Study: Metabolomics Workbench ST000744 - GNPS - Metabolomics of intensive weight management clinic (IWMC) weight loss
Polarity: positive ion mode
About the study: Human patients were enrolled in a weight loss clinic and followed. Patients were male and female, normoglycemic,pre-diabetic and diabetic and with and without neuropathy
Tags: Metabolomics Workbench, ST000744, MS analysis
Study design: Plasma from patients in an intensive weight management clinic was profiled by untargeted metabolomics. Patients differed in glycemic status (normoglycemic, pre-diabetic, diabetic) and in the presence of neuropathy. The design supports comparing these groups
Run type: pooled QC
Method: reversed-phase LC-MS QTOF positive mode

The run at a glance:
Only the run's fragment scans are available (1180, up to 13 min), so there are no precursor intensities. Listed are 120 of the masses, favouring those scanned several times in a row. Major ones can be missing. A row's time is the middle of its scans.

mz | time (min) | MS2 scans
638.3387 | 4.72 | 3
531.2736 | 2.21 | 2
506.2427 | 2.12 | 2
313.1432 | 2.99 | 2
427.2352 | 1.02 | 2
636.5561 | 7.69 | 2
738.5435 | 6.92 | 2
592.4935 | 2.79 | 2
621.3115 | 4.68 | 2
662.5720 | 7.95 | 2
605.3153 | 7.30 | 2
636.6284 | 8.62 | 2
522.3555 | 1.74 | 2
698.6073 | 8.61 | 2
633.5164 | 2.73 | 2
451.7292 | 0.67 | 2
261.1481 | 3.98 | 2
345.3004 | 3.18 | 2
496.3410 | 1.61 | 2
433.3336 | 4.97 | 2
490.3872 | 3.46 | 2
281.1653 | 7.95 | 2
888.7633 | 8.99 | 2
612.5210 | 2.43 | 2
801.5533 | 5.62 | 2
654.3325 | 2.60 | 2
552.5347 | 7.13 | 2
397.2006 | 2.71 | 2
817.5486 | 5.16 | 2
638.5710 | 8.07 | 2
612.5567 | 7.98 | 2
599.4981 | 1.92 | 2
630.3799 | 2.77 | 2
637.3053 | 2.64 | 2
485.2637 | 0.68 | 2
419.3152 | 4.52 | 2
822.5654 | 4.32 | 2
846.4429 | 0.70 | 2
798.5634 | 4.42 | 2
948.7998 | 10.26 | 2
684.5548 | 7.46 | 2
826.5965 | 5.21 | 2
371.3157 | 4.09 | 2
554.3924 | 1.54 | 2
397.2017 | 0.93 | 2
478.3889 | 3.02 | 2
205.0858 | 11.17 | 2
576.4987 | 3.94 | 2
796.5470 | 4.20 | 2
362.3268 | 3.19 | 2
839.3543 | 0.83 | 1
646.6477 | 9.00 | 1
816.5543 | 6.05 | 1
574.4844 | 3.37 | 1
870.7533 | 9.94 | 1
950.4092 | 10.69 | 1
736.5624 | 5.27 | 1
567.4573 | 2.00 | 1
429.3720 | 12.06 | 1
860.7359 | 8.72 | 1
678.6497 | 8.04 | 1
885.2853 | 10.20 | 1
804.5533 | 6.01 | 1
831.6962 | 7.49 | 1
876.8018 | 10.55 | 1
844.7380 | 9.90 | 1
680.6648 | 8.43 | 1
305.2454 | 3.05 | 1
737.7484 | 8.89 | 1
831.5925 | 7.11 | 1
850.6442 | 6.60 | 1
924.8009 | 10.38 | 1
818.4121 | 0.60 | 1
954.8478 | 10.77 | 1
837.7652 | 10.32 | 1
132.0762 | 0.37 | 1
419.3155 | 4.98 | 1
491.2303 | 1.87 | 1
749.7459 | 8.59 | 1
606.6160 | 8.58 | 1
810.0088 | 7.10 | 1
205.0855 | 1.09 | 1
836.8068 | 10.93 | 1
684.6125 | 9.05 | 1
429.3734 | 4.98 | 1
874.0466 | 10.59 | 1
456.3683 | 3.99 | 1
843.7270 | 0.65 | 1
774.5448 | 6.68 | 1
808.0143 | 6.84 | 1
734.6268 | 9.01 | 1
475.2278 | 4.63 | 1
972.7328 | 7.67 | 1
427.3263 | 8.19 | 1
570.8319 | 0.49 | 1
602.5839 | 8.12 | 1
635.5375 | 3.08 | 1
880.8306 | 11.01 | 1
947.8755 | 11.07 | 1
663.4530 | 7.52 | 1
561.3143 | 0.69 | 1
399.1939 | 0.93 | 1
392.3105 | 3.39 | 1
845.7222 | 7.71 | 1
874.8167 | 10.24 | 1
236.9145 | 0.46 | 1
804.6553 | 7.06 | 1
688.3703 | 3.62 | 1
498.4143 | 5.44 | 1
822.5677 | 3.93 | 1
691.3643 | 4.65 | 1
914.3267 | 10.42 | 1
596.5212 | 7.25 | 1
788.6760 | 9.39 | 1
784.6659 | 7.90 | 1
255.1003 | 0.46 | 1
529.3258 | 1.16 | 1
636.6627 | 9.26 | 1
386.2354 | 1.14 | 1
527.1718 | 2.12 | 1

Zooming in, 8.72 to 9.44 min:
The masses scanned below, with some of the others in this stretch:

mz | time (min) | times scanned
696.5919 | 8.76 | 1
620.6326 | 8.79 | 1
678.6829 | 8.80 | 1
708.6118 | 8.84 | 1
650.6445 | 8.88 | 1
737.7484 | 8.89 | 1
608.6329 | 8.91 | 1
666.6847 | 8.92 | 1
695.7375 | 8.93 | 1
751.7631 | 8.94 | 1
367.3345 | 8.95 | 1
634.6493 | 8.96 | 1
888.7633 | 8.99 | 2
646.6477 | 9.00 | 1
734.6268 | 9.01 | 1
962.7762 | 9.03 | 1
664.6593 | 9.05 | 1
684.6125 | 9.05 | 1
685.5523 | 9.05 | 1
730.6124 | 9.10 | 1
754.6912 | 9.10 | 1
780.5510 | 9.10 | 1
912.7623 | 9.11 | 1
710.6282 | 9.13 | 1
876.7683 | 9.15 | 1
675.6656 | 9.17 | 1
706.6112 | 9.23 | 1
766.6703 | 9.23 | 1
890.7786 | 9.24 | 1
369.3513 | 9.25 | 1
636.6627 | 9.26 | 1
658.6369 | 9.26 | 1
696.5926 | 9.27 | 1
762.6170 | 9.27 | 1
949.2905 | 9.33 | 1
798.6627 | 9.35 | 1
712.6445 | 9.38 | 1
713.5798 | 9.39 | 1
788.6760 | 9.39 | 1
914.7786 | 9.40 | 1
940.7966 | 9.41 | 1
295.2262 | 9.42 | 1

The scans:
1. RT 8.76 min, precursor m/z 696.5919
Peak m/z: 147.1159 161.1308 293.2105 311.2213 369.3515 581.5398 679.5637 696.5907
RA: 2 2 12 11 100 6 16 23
C45H78NO4+; most likely C45H74O4 as [M+NH4]+. No structure assigned. Estimated probability 0.99.

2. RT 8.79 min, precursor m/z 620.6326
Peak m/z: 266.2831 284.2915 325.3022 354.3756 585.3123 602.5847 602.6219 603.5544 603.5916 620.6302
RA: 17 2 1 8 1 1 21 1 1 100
The ion is C41H82NO2+. Estimated probability 1.00. Likely class: Sphingolipids.
Structure candidates for C41H81NO2 [M+H]+, most likely first: CCCCCCCCCCCCCC=CC(O)C(C)NC(=O)CCCCCCCCCCCCCCCCCCCCCC (in silico) (21%) | other (79%)

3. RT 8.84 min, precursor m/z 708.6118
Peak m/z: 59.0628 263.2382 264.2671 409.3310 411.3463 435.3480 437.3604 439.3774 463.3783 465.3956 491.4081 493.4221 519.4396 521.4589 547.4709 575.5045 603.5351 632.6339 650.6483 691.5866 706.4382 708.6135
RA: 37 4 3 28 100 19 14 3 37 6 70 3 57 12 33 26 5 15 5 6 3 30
Lipid: TG 40:2 (C43H78O6, [M+NH4]+).

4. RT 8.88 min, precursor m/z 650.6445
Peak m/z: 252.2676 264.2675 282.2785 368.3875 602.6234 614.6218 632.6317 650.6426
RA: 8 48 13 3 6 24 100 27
The fragments point to ceramide: Cer 18:1;O2/24:0, C42H83NO3, [M+H]+.

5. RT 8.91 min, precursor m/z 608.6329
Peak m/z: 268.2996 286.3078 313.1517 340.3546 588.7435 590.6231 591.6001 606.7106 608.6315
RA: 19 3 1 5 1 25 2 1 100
C40H82NO2+; most likely C40H81NO2 as [M+H]+. No structure assigned. Estimated probability 1.00. Likely class: Fatty Acyls.

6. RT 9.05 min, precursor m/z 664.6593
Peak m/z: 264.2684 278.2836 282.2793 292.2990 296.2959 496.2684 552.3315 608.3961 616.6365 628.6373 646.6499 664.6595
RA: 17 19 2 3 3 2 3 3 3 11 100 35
C43H86NO3+; most likely C43H85NO3 as [M+H]+. No structure assigned. Estimated probability 0.99.

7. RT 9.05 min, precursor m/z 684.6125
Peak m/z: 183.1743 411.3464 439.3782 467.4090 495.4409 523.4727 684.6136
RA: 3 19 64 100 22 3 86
Level 3: TG 38:0 | C41H78O6 | [M+NH4]+. Only the total of carbons and double bonds is known.

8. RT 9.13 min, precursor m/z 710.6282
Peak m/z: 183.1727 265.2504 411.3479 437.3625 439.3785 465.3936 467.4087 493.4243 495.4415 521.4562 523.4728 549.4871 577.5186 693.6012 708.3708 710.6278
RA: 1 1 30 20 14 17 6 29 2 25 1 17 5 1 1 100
Level 3: TG 40:1 | C43H80O6 | [M+NH4]+.

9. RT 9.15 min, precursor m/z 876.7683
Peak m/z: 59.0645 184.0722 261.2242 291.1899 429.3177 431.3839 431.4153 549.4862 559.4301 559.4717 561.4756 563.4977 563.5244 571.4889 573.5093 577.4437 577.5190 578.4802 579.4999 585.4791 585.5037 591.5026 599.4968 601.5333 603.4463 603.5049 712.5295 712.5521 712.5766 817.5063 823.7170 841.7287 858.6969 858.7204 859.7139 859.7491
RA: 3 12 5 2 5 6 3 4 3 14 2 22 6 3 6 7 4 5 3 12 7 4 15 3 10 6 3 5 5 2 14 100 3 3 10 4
Mass differences fit H2O + NH3 to 841.7287. Best ion formula, uncertain: C54H102NO7+.

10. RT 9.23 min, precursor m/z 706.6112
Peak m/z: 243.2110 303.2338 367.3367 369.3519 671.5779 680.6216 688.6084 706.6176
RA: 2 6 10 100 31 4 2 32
[M+NH4]+ of CE 20:4;O, C47H76O3. Estimated probability 0.98.

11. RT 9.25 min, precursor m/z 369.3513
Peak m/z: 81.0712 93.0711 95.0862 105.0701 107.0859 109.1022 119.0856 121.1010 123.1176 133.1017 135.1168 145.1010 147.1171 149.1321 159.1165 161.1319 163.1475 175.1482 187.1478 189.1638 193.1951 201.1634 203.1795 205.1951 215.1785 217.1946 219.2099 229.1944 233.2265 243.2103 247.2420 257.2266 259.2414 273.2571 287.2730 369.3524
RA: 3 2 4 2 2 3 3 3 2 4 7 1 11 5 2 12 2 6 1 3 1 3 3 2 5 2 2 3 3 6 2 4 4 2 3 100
The ion is C27H45+. Possibly formed in the source. Estimated probability 1.00.

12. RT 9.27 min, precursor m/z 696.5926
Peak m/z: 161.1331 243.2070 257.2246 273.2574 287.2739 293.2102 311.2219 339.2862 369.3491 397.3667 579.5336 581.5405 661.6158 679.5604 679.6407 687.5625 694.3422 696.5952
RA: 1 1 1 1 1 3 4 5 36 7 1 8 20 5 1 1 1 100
C45H78NO4+; most likely C45H74O4 as [M+NH4]+. No structure assigned. Estimated probability 0.82.

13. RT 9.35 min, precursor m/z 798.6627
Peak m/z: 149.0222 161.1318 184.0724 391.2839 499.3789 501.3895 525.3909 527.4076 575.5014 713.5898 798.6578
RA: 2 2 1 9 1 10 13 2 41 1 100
Best ion formula, uncertain: C50H88NO6+.

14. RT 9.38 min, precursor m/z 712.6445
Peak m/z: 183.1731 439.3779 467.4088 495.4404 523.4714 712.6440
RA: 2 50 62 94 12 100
Level 3: TG 40:0 | C43H82O6 | [M+NH4]+. Sum composition; the individual chains are not resolved.

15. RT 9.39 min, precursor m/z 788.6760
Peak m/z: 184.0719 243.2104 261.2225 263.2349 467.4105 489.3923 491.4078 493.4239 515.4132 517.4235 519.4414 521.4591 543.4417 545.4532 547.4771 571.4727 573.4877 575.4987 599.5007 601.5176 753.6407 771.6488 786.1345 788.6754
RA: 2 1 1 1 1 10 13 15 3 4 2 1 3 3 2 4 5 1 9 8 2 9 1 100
Level 3: TG 46:4 | C49H86O6 | [M+NH4]+. Sum composition; the individual chains are not resolved.

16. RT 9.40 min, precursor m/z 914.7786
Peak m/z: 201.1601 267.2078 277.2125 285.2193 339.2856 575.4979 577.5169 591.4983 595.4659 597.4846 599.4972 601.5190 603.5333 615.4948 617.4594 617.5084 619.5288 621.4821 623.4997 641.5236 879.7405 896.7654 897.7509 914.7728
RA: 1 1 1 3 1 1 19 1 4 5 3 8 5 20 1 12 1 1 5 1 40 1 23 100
Mass differences fit NH3 to 897.7509, H2O + NH3 to 879.7405. No formula scored well. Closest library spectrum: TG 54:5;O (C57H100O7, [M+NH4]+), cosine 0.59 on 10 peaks; too weak to name it.

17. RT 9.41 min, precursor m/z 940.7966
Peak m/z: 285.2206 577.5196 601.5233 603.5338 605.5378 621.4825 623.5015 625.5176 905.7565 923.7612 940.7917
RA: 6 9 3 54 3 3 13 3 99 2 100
Mass differences fit H2O + NH3 to 905.7565. Best ion formula, uncertain: C59H106NO7+.

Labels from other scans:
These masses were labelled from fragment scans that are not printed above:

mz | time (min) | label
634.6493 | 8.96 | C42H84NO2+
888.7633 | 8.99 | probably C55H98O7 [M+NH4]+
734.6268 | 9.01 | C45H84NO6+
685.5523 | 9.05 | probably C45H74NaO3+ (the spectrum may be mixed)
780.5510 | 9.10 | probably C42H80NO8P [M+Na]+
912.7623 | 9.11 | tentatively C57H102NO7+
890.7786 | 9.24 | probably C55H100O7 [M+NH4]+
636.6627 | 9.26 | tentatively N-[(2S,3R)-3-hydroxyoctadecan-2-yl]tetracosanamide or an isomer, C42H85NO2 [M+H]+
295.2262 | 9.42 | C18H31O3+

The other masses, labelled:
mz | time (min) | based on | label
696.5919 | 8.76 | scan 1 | probably C45H74O4 [M+NH4]+
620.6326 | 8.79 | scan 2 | C41H82NO2+
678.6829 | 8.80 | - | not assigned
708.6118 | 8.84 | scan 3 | TG 40:2, C43H78O6 [M+NH4]+
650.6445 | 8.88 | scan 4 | Cer 18:1;O2/24:0, C42H83NO3 [M+H]+
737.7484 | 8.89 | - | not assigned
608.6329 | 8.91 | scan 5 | probably C40H81NO2 [M+H]+
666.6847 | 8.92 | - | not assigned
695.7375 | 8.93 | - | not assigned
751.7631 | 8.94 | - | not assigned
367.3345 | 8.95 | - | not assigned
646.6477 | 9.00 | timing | probably [M+H-H2O]+ of the molecule that gives 664.6593 (C43H85NO3)
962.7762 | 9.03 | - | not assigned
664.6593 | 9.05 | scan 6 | probably C43H85NO3 [M+H]+
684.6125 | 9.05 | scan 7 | TG 38:0, C41H78O6 [M+NH4]+
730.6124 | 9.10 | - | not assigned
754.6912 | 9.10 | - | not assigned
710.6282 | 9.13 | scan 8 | TG 40:1, C43H80O6 [M+NH4]+
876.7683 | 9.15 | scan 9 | tentatively C54H102NO7+
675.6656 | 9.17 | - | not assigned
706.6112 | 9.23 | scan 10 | CE 20:4;O, C47H76O3 [M+NH4]+
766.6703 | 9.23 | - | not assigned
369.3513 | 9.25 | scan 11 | C27H45+
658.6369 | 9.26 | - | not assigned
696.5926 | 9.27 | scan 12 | probably C45H74O4 [M+NH4]+
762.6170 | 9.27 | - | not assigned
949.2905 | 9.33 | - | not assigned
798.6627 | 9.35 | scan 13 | tentatively C50H88NO6+
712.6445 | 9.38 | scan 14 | TG 40:0, C43H82O6 [M+NH4]+
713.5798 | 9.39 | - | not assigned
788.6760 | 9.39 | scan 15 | TG 46:4, C49H86O6 [M+NH4]+
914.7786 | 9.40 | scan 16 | not assigned
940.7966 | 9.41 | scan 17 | tentatively C59H106NO7+

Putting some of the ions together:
- At 9.05 min, 2 masses probably come from one molecule, C43H85NO3: 664.6593 [M+H]+ and 646.6477 [M+H-H2O]+.